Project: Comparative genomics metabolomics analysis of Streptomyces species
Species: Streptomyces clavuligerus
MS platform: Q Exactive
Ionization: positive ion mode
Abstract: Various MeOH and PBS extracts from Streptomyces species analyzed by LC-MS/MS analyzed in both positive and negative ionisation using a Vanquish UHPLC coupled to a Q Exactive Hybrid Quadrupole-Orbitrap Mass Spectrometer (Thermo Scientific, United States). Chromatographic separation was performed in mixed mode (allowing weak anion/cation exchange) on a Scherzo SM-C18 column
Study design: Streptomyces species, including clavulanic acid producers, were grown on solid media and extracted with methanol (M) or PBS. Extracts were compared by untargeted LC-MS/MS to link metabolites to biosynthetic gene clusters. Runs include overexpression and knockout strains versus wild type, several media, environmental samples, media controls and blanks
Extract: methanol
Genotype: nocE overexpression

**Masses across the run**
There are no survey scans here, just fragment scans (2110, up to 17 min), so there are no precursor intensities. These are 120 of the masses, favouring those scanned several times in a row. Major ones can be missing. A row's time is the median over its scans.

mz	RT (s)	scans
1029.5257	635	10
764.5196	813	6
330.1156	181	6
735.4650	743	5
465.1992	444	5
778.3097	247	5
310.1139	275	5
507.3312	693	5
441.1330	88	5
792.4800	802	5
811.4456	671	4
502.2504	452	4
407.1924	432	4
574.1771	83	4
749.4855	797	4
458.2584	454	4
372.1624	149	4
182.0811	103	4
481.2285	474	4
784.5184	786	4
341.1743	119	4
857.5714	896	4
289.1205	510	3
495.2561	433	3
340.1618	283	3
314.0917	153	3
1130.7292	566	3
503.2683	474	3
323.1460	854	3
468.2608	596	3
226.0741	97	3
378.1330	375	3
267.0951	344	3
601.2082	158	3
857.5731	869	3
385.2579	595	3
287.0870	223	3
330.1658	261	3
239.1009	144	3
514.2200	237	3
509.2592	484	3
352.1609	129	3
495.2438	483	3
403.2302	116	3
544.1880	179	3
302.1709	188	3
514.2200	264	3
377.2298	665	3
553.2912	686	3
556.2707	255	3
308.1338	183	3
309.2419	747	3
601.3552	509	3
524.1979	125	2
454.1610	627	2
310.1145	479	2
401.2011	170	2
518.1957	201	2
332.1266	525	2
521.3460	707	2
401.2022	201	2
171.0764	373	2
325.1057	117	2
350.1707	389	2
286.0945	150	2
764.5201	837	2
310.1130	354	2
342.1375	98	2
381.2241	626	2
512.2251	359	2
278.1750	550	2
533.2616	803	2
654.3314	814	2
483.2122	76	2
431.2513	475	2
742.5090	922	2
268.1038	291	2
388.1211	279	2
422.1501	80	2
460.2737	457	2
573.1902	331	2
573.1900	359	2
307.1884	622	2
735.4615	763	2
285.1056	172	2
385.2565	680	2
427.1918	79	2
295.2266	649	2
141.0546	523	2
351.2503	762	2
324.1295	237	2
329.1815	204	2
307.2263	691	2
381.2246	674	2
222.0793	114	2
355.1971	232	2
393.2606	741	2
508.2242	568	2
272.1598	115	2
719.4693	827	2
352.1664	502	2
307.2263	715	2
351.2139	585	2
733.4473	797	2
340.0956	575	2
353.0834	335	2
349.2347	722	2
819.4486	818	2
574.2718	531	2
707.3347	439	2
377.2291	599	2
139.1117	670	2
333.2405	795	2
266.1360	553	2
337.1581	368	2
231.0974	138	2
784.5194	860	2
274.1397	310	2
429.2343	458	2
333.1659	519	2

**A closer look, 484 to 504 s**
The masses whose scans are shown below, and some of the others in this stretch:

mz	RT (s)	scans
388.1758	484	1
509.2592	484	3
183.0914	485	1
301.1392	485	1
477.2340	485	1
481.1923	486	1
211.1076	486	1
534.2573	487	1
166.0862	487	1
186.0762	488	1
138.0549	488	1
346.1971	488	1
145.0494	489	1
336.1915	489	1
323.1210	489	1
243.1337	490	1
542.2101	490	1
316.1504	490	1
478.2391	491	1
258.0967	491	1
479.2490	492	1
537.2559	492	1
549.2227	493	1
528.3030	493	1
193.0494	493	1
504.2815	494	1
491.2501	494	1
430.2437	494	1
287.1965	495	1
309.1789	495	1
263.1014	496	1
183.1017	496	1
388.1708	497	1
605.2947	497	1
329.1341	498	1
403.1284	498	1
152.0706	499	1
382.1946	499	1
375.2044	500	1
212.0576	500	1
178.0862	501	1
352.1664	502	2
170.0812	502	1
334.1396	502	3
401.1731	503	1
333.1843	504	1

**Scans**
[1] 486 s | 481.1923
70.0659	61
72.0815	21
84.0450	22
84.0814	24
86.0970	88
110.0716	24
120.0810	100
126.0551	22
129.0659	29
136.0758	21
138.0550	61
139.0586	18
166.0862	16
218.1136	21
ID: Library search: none. Candidate ion formulas, none certain: C21H29N4O9+ 0.13. Small ions: 138.0550 C7H8NO2+, 136.0758 C8H10NO+, 129.0659 C5H9N2O2+, 126.0551 C6H8NO2+, 120.0810 C8H10N+, 110.0716 C5H8N3+, 86.0970 C5H12N+, 84.0814 C5H10N+, 84.0450 C4H6NO+, 72.0815 C4H10N+. Often a marker: 136.0758 (tyrosine immonium), 120.0810 (phenylalanine immonium), 110.0716 (histidine immonium); isomers are possible.

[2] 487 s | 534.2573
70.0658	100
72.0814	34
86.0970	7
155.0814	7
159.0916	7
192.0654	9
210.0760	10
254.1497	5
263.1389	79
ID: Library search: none. No confident formula. Small ions: 159.0916 C10H11N2+, 155.0814 C7H11N2O2+, 86.0970 C5H12N+, 72.0814 C4H10N+, 70.0658 C4H8N+. Often a marker: 70.0658 (proline immonium); isomers are possible.

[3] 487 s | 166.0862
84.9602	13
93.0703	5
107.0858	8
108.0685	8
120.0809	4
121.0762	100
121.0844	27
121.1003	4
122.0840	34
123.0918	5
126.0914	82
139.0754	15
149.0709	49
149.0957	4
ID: Likely formula C9H11NO2 ([M+H]+, ion C9H12NO2+). Much of the strong signal is not assigned to this ion.

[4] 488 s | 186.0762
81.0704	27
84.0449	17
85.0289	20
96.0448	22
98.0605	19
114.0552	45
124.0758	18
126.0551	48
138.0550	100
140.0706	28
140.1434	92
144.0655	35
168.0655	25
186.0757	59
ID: Likely formula C8H15NO6 ([M+H-2H2O]+, ion C8H12NO4+).
Fragment ions:
- 81.0704: C6H9+
- 84.0449: C4H6NO+
- 85.0289: C4H5O2+
- 96.0448: C5H6NO+ (loss of C3H6O3)
- 98.0605: C5H8NO+ (loss of C3H4O3)
- 114.0552: C5H8NO2+ (loss of C3H4O2)
- 124.0758: C7H10NO+ (loss of CH2O3)
- 126.0551: C6H8NO2+ (loss of C2H4O2)
- 138.0550: C7H8NO2+ (loss of CH4O2)
- 140.0706: C7H10NO2+ (loss of CH2O2)
- 144.0655: C6H10NO3+ (loss of C2H2O)
- 168.0655: C8H10NO3+ (loss of H2O)
- 186.0757: C8H12NO4+ precursor
Structure candidates, most likely first:
- N-acetylglucosamine, CC(=O)NC1C(O)OC(CO)C(O)C1O as [M+H-2H2O]+ (23%)
- N-Acetyl-D-Mannosamine, CC(=O)NC(C=O)C(O)C(O)C(O)CO as [M+H-2H2O]+ (18%)
- CC(=O)NC1C2OCC(O2)C(O)C1O as [M+H-H2O]+ (6%)
- 2-Acetamidoglucal, CC(=O)NC1=COC(CO)C(O)C1O as [M+H-H2O]+ (3%)
- something else (50%)

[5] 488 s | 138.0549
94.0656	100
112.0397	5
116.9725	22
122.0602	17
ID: Composition C7H8NO2+; not identified further.
Fragment ions:
- 94.0656: C6H8N+ (loss of CO2)
- 112.0397: C5H6NO2+ (loss of C2H2)

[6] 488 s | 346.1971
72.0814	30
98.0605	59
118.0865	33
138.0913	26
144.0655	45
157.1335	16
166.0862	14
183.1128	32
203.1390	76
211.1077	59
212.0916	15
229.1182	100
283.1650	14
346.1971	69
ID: Likely formula C15H27N3O6 ([M+H]+, ion C15H28N3O6+).
Fragment ions:
- 72.0814: C4H10N+
- 98.0605: C5H8NO+
- 118.0865: C5H12NO2+
- 138.0913: C8H12NO+
- 144.0655: C6H10NO3+
- 157.1335: C8H17N2O+
- 166.0862: C9H12NO2+
- 183.1128: C9H15N2O2+
- 203.1390: C9H19N2O3+
- 211.1077: C10H15N2O3+
- 212.0916: C10H14NO4+
- 229.1182: C10H17N2O4+
- 283.1650: C14H23N2O4+ (loss of CH5NO2)
- 346.1971: C15H28N3O6+ precursor

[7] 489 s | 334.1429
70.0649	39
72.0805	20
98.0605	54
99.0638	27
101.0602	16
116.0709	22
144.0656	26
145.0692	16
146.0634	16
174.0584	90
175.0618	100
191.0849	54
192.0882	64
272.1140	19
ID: Likely formula C13H23N3O5S ([M+H]+, ion C13H24N3O5S+). Class: Carboxylic acids and derivatives. A better scan would help confirm this.
Fragment ions:
- 70.0649: C4H8N+
- 72.0805: C4H10N+
- 98.0605: C5H8NO+
- 101.0602: C5H9O2+
- 116.0709: C5H10NO2+
- 144.0656: C6H10NO3+
- 145.0692: C7H13OS+
- 146.0634: C6H12NOS+
- 174.0584: C7H12NO2S+
- 191.0849: C7H15N2O2S+
Structure candidates for C13H23N3O5S [M+H]+, most likely first:
- CC1(C)SC(CNC(=O)CCCC(N)C(=O)O)NC1C(=O)O (in silico) (16%)
- something else (84%)

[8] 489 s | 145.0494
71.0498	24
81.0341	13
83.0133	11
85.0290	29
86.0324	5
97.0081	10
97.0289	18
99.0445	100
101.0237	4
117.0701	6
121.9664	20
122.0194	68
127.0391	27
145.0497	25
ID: Composition C6H9O4+; not identified further.
Fragment ions:
- 71.0498: C4H7O+ (loss of C2H2O3)
- 81.0341: C5H5O+ (loss of CH2O2 + H2O)
- 83.0133: C4H3O2+ (loss of C2H6O2)
- 85.0290: C4H5O2+ (loss of C2H4O2)
- 97.0289: C5H5O2+ (loss of CH4O2)
- 99.0445: C5H7O2+ (loss of CH2O2)
- 101.0237: C4H5O3+ (loss of C2H4O)
- 127.0391: C6H7O3+ (loss of H2O)
- 145.0497: C6H9O4+ precursor

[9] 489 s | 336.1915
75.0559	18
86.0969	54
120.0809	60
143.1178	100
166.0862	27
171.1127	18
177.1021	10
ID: [M+H]+ of C17H25N3O4; a weak lead is Gly-Leu-Phe, CC(C)CC(NC(=O)CN)C(=O)NC(Cc1ccccc1)C(=O)O or something close to it.
Fragment ions:
- 75.0559: C2H7N2O+
- 86.0969: C5H12N+
- 120.0809: C8H10N+
- 143.1178: C7H15N2O+
- 166.0862: C9H12NO2+
- 171.1127: C8H15N2O2+
- 177.1021: C10H13N2O+
Structure candidates for C17H25N3O4 [M+H]+, most likely first:
- Gly-Leu-Phe, CC(C)CC(NC(=O)CN)C(=O)NC(Cc1ccccc1)C(=O)O (29%)
- Gly-Phe-Leu, CC(C)CC(NC(=O)C(Cc1ccccc1)NC(=O)CN)C(=O)O (5%)
- Gly-Phe-Ile, CCC(C)C(NC(=O)C(Cc1ccccc1)NC(=O)CN)C(=O)O (5%)
- Gly-Ile-Phe, CCC(C)C(NC(=O)CN)C(=O)NC(Cc1ccccc1)C(=O)O (5%)
- something else (56%)

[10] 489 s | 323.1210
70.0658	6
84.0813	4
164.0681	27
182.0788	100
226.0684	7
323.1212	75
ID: Likely formula C13H20N2O6 ([M+Na]+, ion C13H20N2NaO6+). This ion alone may not settle the call.
Fragment ions:
- 70.0658: C4H8N+
- 84.0813: C5H10N+
- 164.0681: C7H11NNaO2+
- 182.0788: C7H13NNaO3+
- 226.0684: C8H13NNaO5+ (loss of C5H7NO)
- 323.1212: C13H20N2NaO6+ precursor

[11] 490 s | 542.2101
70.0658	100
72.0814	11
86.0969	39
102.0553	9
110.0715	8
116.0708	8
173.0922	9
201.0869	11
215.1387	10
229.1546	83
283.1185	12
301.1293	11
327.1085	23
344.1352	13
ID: Tentative composition C25H33N3NaO9+. This ion alone may not settle the call.
Fragment ions:
- 70.0658: C4H8N+
- 72.0814: C4H10N+
- 86.0969: C5H12N+
- 102.0553: C4H8NO2+
- 110.0715: C5H8N3+
- 116.0708: C5H10NO2+
- 173.0922: C7H13N2O3+
- 201.0869: C8H13N2O4+
- 215.1387: C10H19N2O3+
- 229.1546: C11H21N2O3+
- 283.1185: C14H19O6+
- 301.1293: C14H21O7+
- 327.1085: C15H19O8+
- 344.1352: C15H22NO8+

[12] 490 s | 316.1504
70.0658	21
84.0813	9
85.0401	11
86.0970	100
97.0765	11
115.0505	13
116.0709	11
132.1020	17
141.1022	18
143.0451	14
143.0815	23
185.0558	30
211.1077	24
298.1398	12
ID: Composition C13H22N3O6+; not identified further.
Fragment ions:
- 70.0658: C4H8N+
- 84.0813: C5H10N+
- 85.0401: C3H5N2O+
- 86.0970: C5H12N+
- 97.0765: C5H9N2+
- 115.0505: C4H7N2O2+
- 116.0709: C5H10NO2+
- 132.1020: C6H14NO2+
- 141.1022: C7H13N2O+
- 143.0451: C5H7N2O3+
- 143.0815: C6H11N2O2+
- 185.0558: C7H9N2O4+
- 211.1077: C10H15N2O3+
- 298.1398: C13H20N3O5+ (loss of H2O)

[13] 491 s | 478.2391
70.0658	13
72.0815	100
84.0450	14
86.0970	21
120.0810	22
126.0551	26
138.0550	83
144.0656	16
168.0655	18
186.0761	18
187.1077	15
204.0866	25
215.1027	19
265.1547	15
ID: Likely formula C20H35N3O10 ([M+H]+, ion C20H36N3O10+). Class: Carboxylic acids and derivatives.
Fragment ions:
- 70.0658: C4H8N+
- 72.0815: C4H10N+
- 84.0450: C4H6NO+
- 86.0970: C5H12N+
- 120.0810: C8H10N+
- 126.0551: C6H8NO2+
- 138.0550: C7H8NO2+
- 144.0656: C6H10NO3+
- 168.0655: C8H10NO3+
- 186.0761: C8H12NO4+
- 187.1077: C8H15N2O3+
- 204.0866: C8H14NO5+
- 215.1027: C9H15N2O4+
- 265.1547: C14H21N2O3+
Structure candidates for C20H35N3O10 [M+H]+, most likely first:
- COC(=O)C(NC(=O)C(NC(C)=O)C(C)OC1OC(CO)C(O)C(O)C1NC(C)=O)C(C)C (in silico) (11%)
- CCC(C)C(NC(=O)C(NC(C)=O)C(C)OC1OC(CO)C(O)C(O)C1NC(C)=O)C(=O)O (in silico) (5%)
- something else (84%)

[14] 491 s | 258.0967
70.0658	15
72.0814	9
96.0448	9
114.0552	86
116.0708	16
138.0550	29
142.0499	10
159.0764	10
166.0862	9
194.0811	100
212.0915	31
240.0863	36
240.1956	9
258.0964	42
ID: Likely formula C11H15NO6 ([M+H]+, ion C11H16NO6+).
Fragment ions:
- 70.0658: C4H8N+
- 72.0814: C4H10N+
- 96.0448: C5H6NO+
- 114.0552: C5H8NO2+
- 116.0708: C5H10NO2+
- 138.0550: C7H8NO2+
- 142.0499: C6H8NO3+
- 166.0862: C9H12NO2+ (loss of C2H4O4)
- 194.0811: C10H12NO3+ (loss of CH2O2 + H2O)
- 212.0915: C10H14NO4+ (loss of CH2O2)
- 240.0863: C11H14NO5+ (loss of H2O)
- 258.0964: C11H16NO6+ precursor

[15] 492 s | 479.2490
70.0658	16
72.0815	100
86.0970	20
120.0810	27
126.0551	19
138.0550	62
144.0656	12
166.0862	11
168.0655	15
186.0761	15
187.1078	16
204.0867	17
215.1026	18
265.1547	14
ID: Tentative composition C23H35N4O7+. A better scan would help confirm this.
Fragment ions:
- 70.0658: C4H8N+
- 72.0815: C4H10N+
- 86.0970: C5H12N+
- 120.0810: C8H10N+
- 126.0551: C6H8NO2+
- 138.0550: C7H8NO2+
- 144.0656: C6H10NO3+
- 166.0862: C9H12NO2+
- 168.0655: C8H10NO3+
- 186.0761: C8H12NO4+
- 187.1078: C8H15N2O3+
- 204.0867: C8H14NO5+
- 215.1026: C9H15N2O4+
- 265.1547: C14H21N2O3+

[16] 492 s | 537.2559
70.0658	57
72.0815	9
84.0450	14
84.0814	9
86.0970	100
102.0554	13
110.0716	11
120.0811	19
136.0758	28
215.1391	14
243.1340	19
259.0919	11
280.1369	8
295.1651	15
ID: Tentative composition C25H37N4O9+.
Fragment ions:
- 70.0658: C4H8N+
- 72.0815: C4H10N+
- 84.0450: C4H6NO+
- 84.0814: C5H10N+
- 86.0970: C5H12N+
- 102.0554: C4H8NO2+
- 110.0716: C5H8N3+
- 120.0811: C8H10N+
- 136.0758: C8H10NO+
- 215.1391: C10H19N2O3+
- 243.1340: C11H19N2O4+
- 295.1651: C15H23N2O4+
Structure candidates for C25H36N4O9 [M+H]+, most likely first:
- CCC(C)C(N)C(=O)NC(CCC(=O)O)C(=O)NC(CCC(=O)O)C(=O)NC(Cc1ccccc1)C(=O)O (21%)
- CC(C)CC(N)C(=O)NC(CCC(=O)O)C(=O)NC(CCC(=O)O)C(=O)NC(Cc1ccccc1)C(=O)O (in silico) (4%)
- something else (75%)

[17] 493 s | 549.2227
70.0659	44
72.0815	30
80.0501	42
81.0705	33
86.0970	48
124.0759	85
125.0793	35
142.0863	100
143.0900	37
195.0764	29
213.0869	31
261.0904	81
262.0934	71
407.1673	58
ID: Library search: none. No confident formula. Small ions: 142.0863 C7H12NO2+, 124.0759 C7H10NO+, 86.0970 C5H12N+, 81.0705 C6H9+, 80.0501 C5H6N+. Often a marker: 86.0970 (leucine or isoleucine immonium); isomers are possible.

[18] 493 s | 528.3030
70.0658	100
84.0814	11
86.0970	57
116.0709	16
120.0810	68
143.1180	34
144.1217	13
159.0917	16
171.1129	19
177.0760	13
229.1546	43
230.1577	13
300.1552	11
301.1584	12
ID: Tentative composition C24H42N5O8+. This spectrum alone may not be enough to confirm it.
Fragment ions:
- 70.0658: C4H8N+
- 84.0814: C5H10N+
- 86.0970: C5H12N+
- 116.0709: C5H10NO2+
- 120.0810: C8H10N+
- 143.1180: C7H15N2O+
- 159.0917: C10H11N2+
- 171.1129: C8H15N2O2+
- 177.0760: C7H13O5+
- 229.1546: C11H21N2O3+
- 300.1552: C13H22N3O5+

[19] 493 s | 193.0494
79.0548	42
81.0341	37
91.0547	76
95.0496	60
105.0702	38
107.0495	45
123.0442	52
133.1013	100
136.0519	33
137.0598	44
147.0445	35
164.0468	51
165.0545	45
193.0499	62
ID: Composition C10H9O4+; not identified further.
Fragment ions:
- 79.0548: C6H7+
- 81.0341: C5H5O+
- 91.0547: C7H7+
- 95.0496: C6H7O+ (loss of C4H2O3)
- 105.0702: C8H9+ (loss of C2O4)
- 107.0495: C7H7O+ (loss of C3H2O3)
- 123.0442: C7H7O2+ (loss of C3H2O2)
- 136.0519: C8H8O2+•
- 137.0598: C8H9O2+ (loss of C2O2)
- 147.0445: C9H7O2+ (loss of CH2O2)
- 164.0468: C9H8O3+•
- 165.0545: C9H9O3+ (loss of CO)
- 193.0499: C10H9O4+ precursor

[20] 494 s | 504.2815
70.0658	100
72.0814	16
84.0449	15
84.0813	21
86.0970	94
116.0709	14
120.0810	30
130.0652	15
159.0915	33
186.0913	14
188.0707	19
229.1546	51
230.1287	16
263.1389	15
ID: Likely formula C25H37N5O6 ([M+H]+, ion C25H38N5O6+).
Fragment ions:
- 70.0658: C4H8N+
- 72.0814: C4H10N+
- 84.0449: C4H6NO+
- 84.0813: C5H10N+
- 86.0970: C5H12N+
- 116.0709: C5H10NO2+
- 120.0810: C8H10N+
- 130.0652: C9H8N+
- 159.0915: C10H11N2+
- 186.0913: C12H12NO+
- 188.0707: C11H10NO2+
- 229.1546: C11H21N2O3+
- 230.1287: C13H16N3O+
- 263.1389: C14H19N2O3+

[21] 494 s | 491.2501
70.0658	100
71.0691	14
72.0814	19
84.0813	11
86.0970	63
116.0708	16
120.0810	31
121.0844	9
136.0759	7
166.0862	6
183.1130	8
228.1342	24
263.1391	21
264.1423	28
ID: Likely formula C24H34N4O7 ([M+H]+, ion C24H35N4O7+).
Fragment ions:
- 70.0658: C4H8N+
- 72.0814: C4H10N+
- 84.0813: C5H10N+
- 86.0970: C5H12N+
- 116.0708: C5H10NO2+
- 120.0810: C8H10N+
- 136.0759: C8H10NO+
- 166.0862: C9H12NO2+
- 183.1130: C9H15N2O2+
- 228.1342: C10H18N3O3+
- 263.1391: C14H19N2O3+
Structure candidates for C24H34N4O7 [M+H]+, most likely first:
- CCC(C)C(NC(=O)C(N)CC(=O)O)C(=O)N1CCCC1C(=O)NC(Cc1ccccc1)C(=O)O (7%)
- CC(C)CC(N)C(=O)NC(CC(=O)O)C(=O)N1CCCC1C(=O)NC(Cc1ccccc1)C(=O)O (in silico) (3%)
- something else (90%)

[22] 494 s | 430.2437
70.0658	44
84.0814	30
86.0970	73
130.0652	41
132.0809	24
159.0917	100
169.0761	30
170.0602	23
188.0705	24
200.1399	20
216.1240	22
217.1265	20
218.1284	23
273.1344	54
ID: Tentative composition C21H36NO8+. A better scan would help confirm this.
Fragment ions:
- 70.0658: C4H8N+
- 84.0814: C5H10N+
- 86.0970: C5H12N+
- 130.0652: C9H8N+
- 132.0809: C9H10N+
- 170.0602: C11H8NO+
- 188.0705: C11H10NO2+
- 216.1240: C10H18NO4+
- 273.1344: C13H21O6+

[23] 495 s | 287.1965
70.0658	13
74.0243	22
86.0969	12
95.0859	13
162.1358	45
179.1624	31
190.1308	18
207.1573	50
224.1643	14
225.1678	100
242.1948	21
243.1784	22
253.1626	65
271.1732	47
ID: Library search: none. No confident formula. Small ions: 95.0859 C7H11+, 86.0969 C5H12N+, 74.0243 C2H4NO2+, 70.0658 C4H8N+.

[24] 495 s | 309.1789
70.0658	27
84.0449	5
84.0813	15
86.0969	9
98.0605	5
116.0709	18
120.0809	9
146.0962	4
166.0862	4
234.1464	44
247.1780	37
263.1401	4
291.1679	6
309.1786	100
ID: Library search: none. No confident formula. Small ions: 116.0709 C5H10NO2+, 98.0605 C5H8NO+, 86.0969 C5H12N+, 84.0813 C5H10N+, 84.0449 C4H6NO+, 70.0658 C4H8N+. Often a marker: 86.0969 (leucine or isoleucine immonium), 84.0813 (lysine or pipecolate immonium), 70.0658 (proline immonium); isomers are possible.

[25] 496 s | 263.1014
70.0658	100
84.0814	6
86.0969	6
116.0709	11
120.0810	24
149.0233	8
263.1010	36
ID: Likely formula C13H14N2O4 ([M+H]+, ion C13H15N2O4+).
Fragment ions:
- 70.0658: C4H8N+
- 84.0814: C5H10N+
- 116.0709: C5H10NO2+
- 120.0810: C8H10N+
- 149.0233: C8H5O3+
- 263.1010: C13H15N2O4+ precursor

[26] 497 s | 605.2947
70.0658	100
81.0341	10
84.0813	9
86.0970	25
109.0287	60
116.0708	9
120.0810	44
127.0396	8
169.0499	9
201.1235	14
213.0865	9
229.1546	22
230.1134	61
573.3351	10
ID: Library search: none. No confident formula. Small ions: 169.0499 C8H9O4+, 127.0396 C6H7O3+, 120.0810 C8H10N+, 116.0708 C5H10NO2+, 109.0287 C6H5O2+, 86.0970 C5H12N+, 84.0813 C5H10N+, 81.0341 C5H5O+, 70.0658 C4H8N+. Often a marker: 120.0810 (phenylalanine immonium), 86.0970 (leucine or isoleucine immonium), 70.0658 (proline immonium); isomers are possible.

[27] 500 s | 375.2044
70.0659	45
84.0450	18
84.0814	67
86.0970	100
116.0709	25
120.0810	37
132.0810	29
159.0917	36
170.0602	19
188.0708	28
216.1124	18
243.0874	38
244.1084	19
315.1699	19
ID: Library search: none. No confident formula. Small ions: 159.0917 C10H11N2+, 132.0810 C9H10N+, 120.0810 C8H10N+, 116.0709 C5H10NO2+, 86.0970 C5H12N+, 84.0814 C5H10N+, 84.0450 C4H6NO+. Often a marker: 159.0917 (tryptophan immonium), 120.0810 (phenylalanine immonium), 86.0970 (leucine or isoleucine immonium); isomers are possible.

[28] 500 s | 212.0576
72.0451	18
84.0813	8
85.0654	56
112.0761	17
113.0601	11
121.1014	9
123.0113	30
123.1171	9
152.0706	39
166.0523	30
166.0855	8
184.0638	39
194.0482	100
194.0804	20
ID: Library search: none. No confident formula. Neutral losses: H2O to 194.0482, CO to 184.0638, CH2O2 to 166.0523. Small ions: 113.0601 C6H9O2+, 85.0654 C5H9O+, 84.0813 C5H10N+, 72.0451 C3H6NO+.

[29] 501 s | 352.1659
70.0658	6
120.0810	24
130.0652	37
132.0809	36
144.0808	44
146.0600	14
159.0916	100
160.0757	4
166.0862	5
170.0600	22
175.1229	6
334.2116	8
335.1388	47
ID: Putatively Trp-Phe (C20H21N3O3, [M+H]+): NC(Cc1c[nH]c2ccccc12)C(=O)NC(Cc1ccccc1)C(=O)O.
Fragment ions:
- 120.0810: C8H10N+ phenylalanine immonium
- 130.0652: C9H8N+ indolylmethyl (quinolinium)
- 132.0809: C9H10N+ (*Cc1c[nH]c2ccccc12)
- 144.0808: C10H10N+
- 146.0600: C9H8NO+
- 159.0916: C10H11N2+ tryptophan immonium
- 160.0757: C10H10NO+
- 166.0862: C9H12NO2+ (*NC(Cc1ccccc1)C(=O)O)
- 170.0600: C11H8NO+
- 335.1388: C20H19N2O3+ (loss of NH3)

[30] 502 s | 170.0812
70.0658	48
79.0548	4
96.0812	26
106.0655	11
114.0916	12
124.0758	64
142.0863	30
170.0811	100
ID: Composition C8H12NO3+; not identified further.
Fragment ions:
- 70.0658: C4H8N+
- 79.0548: C6H7+ (loss of C2H5NO3)
- 96.0812: C6H10N+ (loss of C2H2O3)
- 106.0655: C7H8N+ (loss of CH2O2 + H2O)
- 114.0916: C6H12NO+ (loss of C2O2)
- 124.0758: C7H10NO+ (loss of CH2O2)
- 142.0863: C7H12NO2+ (loss of CO)
- 170.0811: C8H12NO3+ precursor
Structure candidates for C8H11NO3 [M+H]+, most likely first:
- CC1OC(=O)C2CCCN2C1=O (13%)
- something else (87%)

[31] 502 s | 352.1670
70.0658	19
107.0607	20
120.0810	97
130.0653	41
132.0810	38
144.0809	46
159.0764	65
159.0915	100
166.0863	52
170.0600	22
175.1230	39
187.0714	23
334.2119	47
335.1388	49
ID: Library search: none. No confident formula. Small ions: 159.0915 C10H11N2+, 159.0764 C6H11N2O3+, 144.0809 C10H10N+, 132.0810 C9H10N+, 130.0653 C9H8N+, 120.0810 C8H10N+, 107.0607 C6H7N2+, 70.0658 C4H8N+. Often a marker: 159.0915 (tryptophan immonium), 130.0653 (indole methylene), 120.0810 (phenylalanine immonium); isomers are possible.

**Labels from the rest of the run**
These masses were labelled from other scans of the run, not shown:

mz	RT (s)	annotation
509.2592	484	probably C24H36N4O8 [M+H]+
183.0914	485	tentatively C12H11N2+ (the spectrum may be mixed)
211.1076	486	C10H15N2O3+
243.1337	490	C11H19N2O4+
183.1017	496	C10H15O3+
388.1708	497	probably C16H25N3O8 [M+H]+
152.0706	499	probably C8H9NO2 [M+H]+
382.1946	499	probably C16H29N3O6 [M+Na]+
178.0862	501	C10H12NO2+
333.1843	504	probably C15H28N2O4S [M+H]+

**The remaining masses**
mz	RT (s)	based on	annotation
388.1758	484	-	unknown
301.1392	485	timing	probably [M+H]+ of the molecule that gives 323.1210 (C13H20N2O6)
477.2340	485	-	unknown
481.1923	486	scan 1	unknown
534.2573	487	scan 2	unknown
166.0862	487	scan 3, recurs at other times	probably C9H11NO2 [M+H]+ (the spectrum may be mixed) (perhaps background, or a peak's tail)
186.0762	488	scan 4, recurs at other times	probably C8H15NO6 [M+H-2H2O]+ (perhaps background, or a peak's tail)
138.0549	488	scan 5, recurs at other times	C7H8NO2+ (perhaps background, or a peak's tail)
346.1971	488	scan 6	probably C15H27N3O6 [M+H]+
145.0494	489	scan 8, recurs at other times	C6H9O4+ (perhaps background, or a peak's tail)
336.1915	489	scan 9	tentatively Gly-Leu-Phe or an isomer, C17H25N3O4 [M+H]+
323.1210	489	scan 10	probably C13H20N2O6 [M+Na]+
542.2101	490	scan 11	tentatively C25H33N3NaO9+
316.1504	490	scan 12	C13H22N3O6+
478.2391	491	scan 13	probably C20H35N3O10 [M+H]+
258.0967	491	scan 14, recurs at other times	probably C11H15NO6 [M+H]+ (perhaps background, or a peak's tail)
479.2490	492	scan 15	tentatively C23H35N4O7+
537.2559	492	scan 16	tentatively C25H37N4O9+
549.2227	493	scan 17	unknown
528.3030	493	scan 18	tentatively C24H42N5O8+
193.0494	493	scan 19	C10H9O4+
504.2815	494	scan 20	probably C25H37N5O6 [M+H]+
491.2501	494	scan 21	probably C24H34N4O7 [M+H]+
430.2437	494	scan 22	tentatively C21H36NO8+
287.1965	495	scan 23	unknown
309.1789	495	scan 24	unknown
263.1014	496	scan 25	probably C13H14N2O4 [M+H]+
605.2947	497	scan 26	unknown
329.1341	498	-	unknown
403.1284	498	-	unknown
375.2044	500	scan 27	unknown
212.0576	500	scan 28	unknown
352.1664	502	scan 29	putatively Trp-Phe, C20H21N3O3 [M+H]+
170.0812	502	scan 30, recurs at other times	C8H12NO3+ (perhaps background, or a peak's tail)
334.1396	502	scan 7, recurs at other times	probably C13H23N3O5S [M+H]+ (perhaps background, or a peak's tail)
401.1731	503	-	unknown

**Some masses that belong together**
- At 489 s, 2 masses probably come from one molecule, C13H20N2O6: 323.1210 [M+Na]+ and 301.1392 [M+H]+.